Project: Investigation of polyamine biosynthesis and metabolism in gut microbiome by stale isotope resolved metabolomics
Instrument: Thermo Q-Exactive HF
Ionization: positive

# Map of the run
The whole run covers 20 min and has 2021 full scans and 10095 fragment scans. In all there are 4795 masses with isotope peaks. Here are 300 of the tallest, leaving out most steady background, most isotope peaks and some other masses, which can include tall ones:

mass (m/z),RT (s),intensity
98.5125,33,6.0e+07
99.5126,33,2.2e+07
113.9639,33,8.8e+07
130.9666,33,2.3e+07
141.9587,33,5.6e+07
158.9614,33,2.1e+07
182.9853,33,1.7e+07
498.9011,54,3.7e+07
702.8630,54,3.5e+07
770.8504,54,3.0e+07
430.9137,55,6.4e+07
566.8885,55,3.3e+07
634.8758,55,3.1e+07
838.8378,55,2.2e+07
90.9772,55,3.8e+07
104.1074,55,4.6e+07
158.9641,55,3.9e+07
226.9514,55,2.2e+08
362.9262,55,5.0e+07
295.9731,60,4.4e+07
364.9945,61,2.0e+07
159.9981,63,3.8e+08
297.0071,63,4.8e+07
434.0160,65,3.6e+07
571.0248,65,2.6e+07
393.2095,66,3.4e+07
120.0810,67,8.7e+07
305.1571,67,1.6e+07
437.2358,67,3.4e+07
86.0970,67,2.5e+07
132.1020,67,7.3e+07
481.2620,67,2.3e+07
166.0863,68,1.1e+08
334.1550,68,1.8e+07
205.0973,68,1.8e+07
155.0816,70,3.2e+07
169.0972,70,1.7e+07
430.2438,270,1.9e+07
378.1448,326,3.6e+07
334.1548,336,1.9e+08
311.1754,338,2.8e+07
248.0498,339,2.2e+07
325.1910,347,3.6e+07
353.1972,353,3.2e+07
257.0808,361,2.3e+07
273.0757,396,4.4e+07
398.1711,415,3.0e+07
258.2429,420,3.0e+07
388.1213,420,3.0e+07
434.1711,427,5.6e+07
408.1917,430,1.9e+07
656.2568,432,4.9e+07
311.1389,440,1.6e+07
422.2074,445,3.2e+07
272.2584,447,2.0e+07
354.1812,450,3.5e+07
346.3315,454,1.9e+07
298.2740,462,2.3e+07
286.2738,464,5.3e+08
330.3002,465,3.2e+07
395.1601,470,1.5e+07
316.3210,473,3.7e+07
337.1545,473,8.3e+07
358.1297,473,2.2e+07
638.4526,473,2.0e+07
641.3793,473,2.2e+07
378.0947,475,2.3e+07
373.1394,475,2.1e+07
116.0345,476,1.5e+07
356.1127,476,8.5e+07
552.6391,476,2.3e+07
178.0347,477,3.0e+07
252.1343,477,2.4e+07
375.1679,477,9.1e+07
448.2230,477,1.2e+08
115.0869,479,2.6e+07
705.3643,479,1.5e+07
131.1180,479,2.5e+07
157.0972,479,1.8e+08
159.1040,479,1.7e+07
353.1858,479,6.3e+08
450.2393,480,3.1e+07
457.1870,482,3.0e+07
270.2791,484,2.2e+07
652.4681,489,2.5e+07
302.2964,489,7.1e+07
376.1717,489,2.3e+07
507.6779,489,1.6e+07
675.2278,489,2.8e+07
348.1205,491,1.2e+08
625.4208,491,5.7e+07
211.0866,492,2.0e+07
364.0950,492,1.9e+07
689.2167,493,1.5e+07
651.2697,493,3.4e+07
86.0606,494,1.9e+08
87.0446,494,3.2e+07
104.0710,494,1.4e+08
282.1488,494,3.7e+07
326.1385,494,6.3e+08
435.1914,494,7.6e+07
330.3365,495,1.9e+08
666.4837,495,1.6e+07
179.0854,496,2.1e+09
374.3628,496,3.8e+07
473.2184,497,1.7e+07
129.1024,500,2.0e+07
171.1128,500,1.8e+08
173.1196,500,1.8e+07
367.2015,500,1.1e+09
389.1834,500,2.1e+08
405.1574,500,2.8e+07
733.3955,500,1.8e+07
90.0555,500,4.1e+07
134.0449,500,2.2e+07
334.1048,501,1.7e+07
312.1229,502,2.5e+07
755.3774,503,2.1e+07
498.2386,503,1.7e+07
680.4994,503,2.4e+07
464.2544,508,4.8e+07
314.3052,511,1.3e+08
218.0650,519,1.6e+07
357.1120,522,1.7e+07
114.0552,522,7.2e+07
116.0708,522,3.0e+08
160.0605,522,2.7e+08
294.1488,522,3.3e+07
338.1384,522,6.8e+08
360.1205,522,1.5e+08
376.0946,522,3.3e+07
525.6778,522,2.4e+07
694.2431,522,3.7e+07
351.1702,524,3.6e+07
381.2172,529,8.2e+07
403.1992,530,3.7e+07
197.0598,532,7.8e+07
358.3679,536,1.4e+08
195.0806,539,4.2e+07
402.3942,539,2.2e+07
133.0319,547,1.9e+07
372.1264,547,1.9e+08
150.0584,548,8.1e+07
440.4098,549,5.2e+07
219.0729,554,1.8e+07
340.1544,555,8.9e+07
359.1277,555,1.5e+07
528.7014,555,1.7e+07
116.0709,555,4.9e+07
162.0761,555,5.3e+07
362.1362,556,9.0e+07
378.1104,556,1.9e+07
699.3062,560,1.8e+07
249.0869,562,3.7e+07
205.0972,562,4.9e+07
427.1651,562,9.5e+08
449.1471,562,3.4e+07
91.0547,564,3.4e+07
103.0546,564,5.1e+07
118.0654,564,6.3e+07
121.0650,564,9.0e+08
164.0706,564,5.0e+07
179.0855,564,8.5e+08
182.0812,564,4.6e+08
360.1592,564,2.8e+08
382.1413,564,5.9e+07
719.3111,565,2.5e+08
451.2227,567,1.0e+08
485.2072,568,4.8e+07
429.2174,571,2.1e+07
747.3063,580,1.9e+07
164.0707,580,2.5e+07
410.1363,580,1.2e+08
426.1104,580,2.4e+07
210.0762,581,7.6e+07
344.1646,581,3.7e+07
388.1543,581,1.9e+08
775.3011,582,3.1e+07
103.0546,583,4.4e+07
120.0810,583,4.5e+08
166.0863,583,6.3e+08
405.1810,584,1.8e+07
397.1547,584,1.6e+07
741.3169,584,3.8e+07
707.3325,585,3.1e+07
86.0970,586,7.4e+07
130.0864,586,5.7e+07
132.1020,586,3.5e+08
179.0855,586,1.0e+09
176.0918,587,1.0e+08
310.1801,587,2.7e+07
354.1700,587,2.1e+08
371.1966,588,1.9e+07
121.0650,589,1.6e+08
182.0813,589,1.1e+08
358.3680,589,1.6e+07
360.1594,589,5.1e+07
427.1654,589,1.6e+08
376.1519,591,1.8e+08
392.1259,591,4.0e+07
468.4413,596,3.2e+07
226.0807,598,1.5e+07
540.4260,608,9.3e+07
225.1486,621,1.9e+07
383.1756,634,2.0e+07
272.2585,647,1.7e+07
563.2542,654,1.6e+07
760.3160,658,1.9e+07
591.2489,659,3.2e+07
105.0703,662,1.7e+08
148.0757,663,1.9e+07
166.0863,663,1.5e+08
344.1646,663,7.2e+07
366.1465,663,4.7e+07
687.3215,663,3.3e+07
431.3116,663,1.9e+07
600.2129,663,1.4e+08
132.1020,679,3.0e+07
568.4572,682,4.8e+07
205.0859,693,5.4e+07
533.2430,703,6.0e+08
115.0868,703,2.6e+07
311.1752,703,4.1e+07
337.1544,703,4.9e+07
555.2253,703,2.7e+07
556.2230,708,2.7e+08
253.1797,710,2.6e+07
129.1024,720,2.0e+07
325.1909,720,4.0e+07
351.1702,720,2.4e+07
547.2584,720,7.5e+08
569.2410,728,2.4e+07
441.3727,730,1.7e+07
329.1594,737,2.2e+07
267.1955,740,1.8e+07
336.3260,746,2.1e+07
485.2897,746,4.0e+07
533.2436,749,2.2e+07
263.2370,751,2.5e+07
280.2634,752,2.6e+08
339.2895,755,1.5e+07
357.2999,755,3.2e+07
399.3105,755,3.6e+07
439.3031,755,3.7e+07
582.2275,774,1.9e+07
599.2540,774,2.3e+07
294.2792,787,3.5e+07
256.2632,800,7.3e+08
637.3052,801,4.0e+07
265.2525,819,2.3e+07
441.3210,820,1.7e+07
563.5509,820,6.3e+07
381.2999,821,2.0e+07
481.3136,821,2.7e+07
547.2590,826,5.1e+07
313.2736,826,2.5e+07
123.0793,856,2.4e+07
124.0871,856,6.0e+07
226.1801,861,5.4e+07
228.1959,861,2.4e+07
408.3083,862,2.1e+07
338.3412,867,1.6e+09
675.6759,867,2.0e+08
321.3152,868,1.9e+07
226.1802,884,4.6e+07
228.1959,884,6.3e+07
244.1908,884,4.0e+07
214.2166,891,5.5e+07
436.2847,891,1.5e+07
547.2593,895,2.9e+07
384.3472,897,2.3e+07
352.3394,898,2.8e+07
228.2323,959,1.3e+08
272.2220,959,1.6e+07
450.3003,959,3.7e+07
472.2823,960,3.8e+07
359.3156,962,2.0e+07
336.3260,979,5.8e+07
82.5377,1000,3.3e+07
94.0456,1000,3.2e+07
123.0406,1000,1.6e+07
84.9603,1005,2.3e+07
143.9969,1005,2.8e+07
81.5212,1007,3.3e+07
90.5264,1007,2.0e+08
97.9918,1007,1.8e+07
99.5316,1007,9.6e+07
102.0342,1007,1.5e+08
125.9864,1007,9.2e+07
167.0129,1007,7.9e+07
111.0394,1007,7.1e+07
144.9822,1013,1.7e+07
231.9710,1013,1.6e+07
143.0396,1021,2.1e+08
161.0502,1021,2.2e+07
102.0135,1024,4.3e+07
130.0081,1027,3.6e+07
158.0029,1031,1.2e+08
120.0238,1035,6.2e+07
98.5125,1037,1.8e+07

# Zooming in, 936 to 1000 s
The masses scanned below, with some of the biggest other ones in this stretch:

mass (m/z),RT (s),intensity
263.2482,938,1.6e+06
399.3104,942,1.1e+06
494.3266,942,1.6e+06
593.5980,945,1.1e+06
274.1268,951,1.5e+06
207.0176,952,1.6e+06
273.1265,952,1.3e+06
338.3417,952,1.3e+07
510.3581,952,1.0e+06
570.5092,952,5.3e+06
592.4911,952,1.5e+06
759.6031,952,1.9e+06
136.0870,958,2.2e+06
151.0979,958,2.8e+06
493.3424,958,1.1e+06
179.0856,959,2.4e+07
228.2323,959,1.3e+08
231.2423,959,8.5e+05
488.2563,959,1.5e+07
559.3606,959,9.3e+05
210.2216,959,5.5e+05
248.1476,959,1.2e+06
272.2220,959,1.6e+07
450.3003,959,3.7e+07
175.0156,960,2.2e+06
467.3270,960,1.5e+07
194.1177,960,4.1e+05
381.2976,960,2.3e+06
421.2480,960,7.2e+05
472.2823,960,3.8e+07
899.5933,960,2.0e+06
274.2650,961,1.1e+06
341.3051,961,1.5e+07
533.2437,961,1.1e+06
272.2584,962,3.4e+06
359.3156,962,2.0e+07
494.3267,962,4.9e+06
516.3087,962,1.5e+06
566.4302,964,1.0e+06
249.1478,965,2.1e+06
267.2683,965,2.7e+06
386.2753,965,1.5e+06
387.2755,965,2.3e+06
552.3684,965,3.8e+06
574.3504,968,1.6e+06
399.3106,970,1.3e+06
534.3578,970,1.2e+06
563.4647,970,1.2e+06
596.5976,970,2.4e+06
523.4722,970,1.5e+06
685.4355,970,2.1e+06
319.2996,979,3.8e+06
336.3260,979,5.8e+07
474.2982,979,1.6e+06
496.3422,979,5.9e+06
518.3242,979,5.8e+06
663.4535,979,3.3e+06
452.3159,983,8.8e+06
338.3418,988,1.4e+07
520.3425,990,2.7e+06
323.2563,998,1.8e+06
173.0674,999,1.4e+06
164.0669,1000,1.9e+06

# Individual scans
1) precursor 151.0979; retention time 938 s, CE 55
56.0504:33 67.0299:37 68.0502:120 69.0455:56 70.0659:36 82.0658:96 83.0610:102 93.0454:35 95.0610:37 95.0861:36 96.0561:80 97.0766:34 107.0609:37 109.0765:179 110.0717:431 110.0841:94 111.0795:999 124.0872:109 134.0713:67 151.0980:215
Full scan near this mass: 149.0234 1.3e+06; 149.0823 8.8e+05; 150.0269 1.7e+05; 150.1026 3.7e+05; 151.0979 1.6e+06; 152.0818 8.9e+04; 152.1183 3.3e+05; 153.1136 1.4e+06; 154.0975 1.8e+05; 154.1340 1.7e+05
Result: The ion is C7H11N4+.

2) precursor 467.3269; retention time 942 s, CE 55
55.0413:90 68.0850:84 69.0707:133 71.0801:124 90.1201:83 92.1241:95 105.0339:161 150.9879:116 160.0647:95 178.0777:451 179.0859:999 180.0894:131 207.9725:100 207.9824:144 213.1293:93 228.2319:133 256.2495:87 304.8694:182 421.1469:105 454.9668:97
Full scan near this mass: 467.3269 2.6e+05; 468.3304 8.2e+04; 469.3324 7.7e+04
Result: The ion is C29H43N2O3+. Another ion of the same compound would help confirm this.

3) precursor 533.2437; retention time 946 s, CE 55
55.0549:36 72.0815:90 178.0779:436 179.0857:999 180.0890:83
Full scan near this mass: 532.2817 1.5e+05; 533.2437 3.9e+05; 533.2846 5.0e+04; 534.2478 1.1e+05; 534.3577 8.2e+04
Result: The ion is C34H33N2O4+.

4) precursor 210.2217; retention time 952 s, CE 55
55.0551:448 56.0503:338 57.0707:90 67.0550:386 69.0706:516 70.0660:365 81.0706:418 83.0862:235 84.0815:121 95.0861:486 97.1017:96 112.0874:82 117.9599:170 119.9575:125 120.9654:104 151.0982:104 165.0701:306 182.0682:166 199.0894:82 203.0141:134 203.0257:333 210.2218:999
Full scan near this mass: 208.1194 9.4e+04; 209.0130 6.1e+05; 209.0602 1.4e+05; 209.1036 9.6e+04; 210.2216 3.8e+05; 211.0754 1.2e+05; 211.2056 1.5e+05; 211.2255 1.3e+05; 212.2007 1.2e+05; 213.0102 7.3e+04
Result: The ion is C14H28N+.

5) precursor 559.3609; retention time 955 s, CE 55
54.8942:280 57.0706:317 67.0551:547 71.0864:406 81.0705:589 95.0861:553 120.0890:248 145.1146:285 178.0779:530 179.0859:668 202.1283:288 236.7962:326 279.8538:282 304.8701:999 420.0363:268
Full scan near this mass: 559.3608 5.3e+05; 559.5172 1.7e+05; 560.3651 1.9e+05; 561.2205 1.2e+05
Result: Fragments with one fitting formula: 95.0861 C7H11+, 81.0705 C6H9+, 57.0706 C4H9+.

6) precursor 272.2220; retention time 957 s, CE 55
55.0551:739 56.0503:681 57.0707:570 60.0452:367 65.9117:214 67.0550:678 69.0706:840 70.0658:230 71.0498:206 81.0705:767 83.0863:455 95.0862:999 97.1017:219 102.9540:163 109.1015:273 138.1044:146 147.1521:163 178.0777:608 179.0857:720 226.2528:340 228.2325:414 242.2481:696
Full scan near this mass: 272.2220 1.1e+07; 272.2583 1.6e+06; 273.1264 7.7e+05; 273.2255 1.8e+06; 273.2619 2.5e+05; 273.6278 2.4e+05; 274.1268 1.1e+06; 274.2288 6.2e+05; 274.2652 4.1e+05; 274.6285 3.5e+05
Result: The ion is C15H30NO3+.

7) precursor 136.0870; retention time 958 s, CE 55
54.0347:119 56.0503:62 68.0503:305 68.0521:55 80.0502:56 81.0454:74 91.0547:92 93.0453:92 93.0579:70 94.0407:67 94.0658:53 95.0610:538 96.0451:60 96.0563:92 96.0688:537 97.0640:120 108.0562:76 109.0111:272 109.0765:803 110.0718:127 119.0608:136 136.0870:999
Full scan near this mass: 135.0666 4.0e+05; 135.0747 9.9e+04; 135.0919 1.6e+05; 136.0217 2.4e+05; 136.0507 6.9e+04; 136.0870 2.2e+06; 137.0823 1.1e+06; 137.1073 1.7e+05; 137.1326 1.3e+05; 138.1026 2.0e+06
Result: The ion is C7H10N3+.

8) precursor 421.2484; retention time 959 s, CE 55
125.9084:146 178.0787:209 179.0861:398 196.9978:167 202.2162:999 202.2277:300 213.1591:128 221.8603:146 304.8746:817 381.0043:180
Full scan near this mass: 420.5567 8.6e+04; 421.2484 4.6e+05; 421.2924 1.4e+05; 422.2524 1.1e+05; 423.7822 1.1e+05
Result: Tentative composition C22H39NaO4P+. Another ion of the same compound would help confirm this. Much of the strong signal is not assigned to this ion.

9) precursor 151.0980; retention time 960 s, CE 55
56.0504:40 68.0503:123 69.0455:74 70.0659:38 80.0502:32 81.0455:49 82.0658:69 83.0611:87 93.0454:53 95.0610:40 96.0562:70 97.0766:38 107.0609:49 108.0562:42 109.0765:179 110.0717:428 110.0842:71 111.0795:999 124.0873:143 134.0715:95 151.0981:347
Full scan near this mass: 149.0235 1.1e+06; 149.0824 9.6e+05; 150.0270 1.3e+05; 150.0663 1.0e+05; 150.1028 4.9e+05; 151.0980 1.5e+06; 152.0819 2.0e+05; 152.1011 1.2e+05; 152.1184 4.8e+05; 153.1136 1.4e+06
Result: The ion is C7H11N4+.

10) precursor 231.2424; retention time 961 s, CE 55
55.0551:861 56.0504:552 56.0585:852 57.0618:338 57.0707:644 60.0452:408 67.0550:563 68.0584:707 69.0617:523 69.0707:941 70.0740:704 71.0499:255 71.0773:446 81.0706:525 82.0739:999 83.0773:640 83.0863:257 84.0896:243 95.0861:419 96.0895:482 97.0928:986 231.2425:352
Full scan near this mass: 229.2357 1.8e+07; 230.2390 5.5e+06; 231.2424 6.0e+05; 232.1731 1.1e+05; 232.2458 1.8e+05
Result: No confident match or formula.

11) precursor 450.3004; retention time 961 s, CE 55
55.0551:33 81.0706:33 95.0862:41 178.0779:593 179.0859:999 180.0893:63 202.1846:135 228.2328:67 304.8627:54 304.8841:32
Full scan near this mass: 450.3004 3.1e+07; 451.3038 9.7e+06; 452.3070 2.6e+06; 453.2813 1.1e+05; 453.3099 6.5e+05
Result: This mass peaks at the same time as that of scan 2, and together they fit one molecule, C29H39NO3, as [M+NH4]+ there and [M+H]+ here. The ion is then C29H40NO3+.

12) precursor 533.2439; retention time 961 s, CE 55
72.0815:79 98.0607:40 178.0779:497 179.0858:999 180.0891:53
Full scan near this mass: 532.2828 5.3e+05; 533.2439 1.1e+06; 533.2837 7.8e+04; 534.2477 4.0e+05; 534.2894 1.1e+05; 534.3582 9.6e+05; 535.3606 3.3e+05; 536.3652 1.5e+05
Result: The ion is C34H33N2O4+.

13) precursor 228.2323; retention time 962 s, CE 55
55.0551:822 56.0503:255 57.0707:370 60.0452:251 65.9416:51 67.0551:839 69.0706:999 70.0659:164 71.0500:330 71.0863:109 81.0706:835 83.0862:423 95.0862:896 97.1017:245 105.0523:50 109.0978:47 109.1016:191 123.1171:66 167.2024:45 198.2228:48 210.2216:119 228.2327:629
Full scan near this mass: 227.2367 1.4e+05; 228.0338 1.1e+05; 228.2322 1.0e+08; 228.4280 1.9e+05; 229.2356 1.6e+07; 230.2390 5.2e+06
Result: Mass differences fit H2O to 210.2216. C14H30NO+; most likely C14H29NO as [M+H]+. No structure assigned.

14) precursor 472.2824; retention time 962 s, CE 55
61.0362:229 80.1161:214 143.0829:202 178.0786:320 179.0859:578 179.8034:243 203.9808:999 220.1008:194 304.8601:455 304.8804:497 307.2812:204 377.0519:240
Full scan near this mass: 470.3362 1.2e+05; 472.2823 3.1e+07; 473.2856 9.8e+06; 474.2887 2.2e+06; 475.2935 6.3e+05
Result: This mass peaks at the same time as that of scan 2, and together they fit one molecule, C29H39NO3, as [M+NH4]+ there and [M+Na]+ here. The ion is then C29H39NNaO3+.

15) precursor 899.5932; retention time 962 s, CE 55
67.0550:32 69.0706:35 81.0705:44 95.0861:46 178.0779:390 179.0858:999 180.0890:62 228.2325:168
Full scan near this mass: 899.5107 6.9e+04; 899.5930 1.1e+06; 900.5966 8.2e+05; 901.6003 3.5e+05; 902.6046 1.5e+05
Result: This mass peaks at the same time as that of scan 2, and together they fit one molecule, C29H39NO3, as [M+NH4]+ there and [2M+H]+ here. That would make the ion C58H79N2O6+.

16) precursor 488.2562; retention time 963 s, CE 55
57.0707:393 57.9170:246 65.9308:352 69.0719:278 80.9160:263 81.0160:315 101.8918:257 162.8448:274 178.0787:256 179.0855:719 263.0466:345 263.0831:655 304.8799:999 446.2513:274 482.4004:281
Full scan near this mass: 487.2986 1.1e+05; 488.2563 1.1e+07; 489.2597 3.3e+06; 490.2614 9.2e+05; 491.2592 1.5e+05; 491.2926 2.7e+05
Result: This mass peaks at the same time as that of scan 2, and together they fit one molecule, C29H39NO3, as [M+NH4]+ there and [M+K]+ here. That would make the ion C29H39KNO3+.

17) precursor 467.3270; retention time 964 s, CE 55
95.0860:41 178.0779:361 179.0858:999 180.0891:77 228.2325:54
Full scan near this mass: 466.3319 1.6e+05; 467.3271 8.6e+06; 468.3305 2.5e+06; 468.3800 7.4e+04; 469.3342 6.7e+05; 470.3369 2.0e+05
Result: C29H43N2O3+; most likely C29H39NO3 as [M+NH4]+. No structure assigned. Another ion of the same compound would help confirm this.

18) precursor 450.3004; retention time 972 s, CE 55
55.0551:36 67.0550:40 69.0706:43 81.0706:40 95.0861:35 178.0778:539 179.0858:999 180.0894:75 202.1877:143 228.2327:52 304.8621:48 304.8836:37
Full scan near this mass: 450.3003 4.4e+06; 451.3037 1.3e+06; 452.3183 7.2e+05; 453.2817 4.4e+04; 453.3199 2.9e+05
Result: Comes out with scan 17, and the two masses fit one molecule, C29H39NO3, as [M+NH4]+ there and [M+H]+ here. So this ion is probably C29H40NO3+.

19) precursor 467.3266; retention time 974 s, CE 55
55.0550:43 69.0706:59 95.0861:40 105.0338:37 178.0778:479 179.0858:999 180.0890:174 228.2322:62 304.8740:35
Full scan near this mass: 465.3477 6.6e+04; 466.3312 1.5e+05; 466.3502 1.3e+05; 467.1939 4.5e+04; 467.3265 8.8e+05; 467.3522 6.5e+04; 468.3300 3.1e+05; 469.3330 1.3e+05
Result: The ion is C29H43N2O3+. Another ion of the same compound would help confirm this.

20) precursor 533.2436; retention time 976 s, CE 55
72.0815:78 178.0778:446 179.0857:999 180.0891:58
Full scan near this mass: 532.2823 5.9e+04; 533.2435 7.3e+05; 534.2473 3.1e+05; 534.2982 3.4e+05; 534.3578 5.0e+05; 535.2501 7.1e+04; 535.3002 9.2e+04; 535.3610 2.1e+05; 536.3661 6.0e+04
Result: The ion is C34H33N2O4+.

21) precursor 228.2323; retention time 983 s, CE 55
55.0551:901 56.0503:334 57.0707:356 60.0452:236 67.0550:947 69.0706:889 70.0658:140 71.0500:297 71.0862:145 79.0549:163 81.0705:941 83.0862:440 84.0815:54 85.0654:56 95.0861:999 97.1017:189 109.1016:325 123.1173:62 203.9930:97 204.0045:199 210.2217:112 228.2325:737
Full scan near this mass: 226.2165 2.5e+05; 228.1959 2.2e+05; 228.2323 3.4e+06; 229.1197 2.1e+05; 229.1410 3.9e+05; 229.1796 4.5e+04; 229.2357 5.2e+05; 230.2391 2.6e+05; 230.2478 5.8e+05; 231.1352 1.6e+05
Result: Mass differences fit H2O to 210.2217. C14H30NO+; most likely C14H29NO as [M+H]+. No structure assigned.

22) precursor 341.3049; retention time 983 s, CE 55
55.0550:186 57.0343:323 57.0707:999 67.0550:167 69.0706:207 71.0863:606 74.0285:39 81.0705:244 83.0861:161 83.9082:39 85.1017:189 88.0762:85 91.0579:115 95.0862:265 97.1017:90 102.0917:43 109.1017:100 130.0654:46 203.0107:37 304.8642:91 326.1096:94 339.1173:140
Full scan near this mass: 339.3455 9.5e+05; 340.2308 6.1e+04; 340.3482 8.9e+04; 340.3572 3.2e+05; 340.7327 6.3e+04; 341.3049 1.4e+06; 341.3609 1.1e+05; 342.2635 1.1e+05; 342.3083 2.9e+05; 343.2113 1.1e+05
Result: Probably MG 18:0, C21H42O4, as [M+H-H2O]+.

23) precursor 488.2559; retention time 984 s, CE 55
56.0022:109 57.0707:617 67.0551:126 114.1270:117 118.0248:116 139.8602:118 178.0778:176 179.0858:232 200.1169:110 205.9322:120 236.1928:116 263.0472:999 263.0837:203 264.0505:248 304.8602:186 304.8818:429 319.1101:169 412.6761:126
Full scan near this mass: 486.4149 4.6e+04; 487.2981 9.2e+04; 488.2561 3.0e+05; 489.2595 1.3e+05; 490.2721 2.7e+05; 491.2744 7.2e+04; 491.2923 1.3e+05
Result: This mass peaks at the same time as that of scan 17, and the two masses fit one molecule, C29H39NO3, as [M+NH4]+ there and [M+K]+ here. The ion is then C29H39KNO3+.

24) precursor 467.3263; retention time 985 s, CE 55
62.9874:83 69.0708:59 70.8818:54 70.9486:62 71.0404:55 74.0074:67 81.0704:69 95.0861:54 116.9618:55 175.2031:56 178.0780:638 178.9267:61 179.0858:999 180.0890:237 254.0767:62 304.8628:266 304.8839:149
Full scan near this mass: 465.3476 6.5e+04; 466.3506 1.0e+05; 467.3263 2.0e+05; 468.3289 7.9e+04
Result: Fragments with one fitting formula: 95.0861 C7H11+, 81.0704 C6H9+.

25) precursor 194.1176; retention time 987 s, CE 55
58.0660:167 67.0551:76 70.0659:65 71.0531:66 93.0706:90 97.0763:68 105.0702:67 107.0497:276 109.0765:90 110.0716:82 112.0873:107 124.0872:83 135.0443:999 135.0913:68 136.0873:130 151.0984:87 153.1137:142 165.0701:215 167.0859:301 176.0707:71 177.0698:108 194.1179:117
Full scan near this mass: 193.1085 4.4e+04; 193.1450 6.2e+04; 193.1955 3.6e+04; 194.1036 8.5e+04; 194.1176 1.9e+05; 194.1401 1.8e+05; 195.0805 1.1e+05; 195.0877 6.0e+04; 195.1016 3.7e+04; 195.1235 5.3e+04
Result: The ion is C11H16NO2+.

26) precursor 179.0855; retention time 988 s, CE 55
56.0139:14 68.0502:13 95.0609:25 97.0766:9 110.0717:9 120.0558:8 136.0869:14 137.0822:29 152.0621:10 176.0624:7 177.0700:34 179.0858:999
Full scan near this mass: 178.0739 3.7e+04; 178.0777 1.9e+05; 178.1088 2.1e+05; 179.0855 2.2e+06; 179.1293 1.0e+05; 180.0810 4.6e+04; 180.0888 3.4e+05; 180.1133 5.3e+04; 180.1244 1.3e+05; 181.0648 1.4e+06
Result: The ion is C14H11+. This scan alone may not settle the call.

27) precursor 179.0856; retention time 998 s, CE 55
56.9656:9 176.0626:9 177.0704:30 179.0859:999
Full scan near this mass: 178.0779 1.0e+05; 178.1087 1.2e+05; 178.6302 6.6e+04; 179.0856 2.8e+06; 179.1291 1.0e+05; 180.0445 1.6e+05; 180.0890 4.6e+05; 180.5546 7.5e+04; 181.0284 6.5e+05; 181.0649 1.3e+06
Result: The ion is C14H11+. Possibly formed in the source.

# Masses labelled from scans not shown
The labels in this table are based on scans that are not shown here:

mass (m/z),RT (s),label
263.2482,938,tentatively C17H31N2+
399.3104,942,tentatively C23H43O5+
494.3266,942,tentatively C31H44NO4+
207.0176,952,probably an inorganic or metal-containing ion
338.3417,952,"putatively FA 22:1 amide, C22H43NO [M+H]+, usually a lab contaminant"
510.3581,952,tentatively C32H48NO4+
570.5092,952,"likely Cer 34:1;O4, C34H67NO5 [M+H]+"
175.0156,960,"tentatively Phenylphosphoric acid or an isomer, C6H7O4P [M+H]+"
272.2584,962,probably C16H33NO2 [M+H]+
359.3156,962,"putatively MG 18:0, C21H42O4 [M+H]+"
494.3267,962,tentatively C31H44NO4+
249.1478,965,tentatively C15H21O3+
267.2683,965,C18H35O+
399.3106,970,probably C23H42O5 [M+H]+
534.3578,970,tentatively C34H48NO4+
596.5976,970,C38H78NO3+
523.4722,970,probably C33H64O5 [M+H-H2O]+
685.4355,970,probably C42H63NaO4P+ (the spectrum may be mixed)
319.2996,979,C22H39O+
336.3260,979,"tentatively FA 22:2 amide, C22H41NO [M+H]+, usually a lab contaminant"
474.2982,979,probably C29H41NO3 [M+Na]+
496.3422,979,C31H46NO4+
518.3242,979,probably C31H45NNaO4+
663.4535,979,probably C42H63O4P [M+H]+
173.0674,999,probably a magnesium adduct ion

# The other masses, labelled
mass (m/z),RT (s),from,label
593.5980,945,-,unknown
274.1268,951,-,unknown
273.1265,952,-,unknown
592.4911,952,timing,probably [M+Na]+ of the molecule that gives 570.5092 (likely Cer 34:1;O4)
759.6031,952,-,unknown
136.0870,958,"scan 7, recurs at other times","C7H10N3+ (perhaps background, or a peak's tail)"
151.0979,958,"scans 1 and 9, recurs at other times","C7H11N4+ (perhaps background, or a peak's tail)"
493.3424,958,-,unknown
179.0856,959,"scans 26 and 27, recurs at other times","probably C14H11+ (perhaps background, or a peak's tail)"
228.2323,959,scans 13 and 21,probably C14H29NO [M+H]+
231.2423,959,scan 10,unknown
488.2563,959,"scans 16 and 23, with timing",probably [M+K]+ of the molecule that gives 467.3270 (C29H39NO3)
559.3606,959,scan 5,unknown
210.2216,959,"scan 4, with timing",probably [M+H-H2O]+ of the molecule that gives 228.2323 (C14H29NO)
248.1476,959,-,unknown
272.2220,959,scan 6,C15H30NO3+
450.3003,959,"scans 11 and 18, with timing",probably [M+H]+ of the molecule that gives 467.3270 (C29H39NO3)
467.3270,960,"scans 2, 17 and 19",probably C29H39NO3 [M+NH4]+
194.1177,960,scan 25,C11H16NO2+
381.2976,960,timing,probably [M+Na]+ of the molecule that gives 359.3156 (putatively MG 18:0)
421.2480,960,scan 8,tentatively C22H39NaO4P+ (the spectrum may be mixed)
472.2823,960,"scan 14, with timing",probably [M+Na]+ of the molecule that gives 467.3270 (C29H39NO3)
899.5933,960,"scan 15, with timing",probably [2M+H]+ of the molecule that gives 467.3270 (C29H39NO3)
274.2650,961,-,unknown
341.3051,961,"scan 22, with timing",probably [M+H-H2O]+ of the molecule that gives 359.3156 (putatively MG 18:0)
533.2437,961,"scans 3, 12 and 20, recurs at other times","C34H33N2O4+ (perhaps background, or a peak's tail)"
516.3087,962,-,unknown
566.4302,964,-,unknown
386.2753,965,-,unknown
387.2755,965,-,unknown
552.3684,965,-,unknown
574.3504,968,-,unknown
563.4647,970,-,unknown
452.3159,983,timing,probably [M+H]+ of the molecule that gives 474.2982 (C29H41NO3)
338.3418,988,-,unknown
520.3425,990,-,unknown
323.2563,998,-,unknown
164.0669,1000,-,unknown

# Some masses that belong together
- At 952 s, 2 masses probably come from one molecule, likely Cer 34:1;O4 (C34H67NO5): 570.5092 [M+H]+ and 592.4911 [M+Na]+.
- At 959 s, 2 masses probably come from one molecule, C14H29NO: 228.2323 [M+H]+ and 210.2216 [M+H-H2O]+.
- At 960 s, 5 masses probably come from one molecule, C29H39NO3: 467.3270 [M+NH4]+, 450.3003 [M+H]+, 472.2823 [M+Na]+, 488.2563 [M+K]+ and 899.5933 [2M+H]+.
- At 962 s, 3 masses probably come from one molecule, putatively MG 18:0 (C21H42O4): 359.3156 [M+H]+, 381.2976 [M+Na]+ and 341.3051 [M+H-H2O]+.
- At 979 s, 2 masses probably come from one molecule, C29H41NO3: 474.2982 [M+Na]+ and 452.3159 [M+H]+.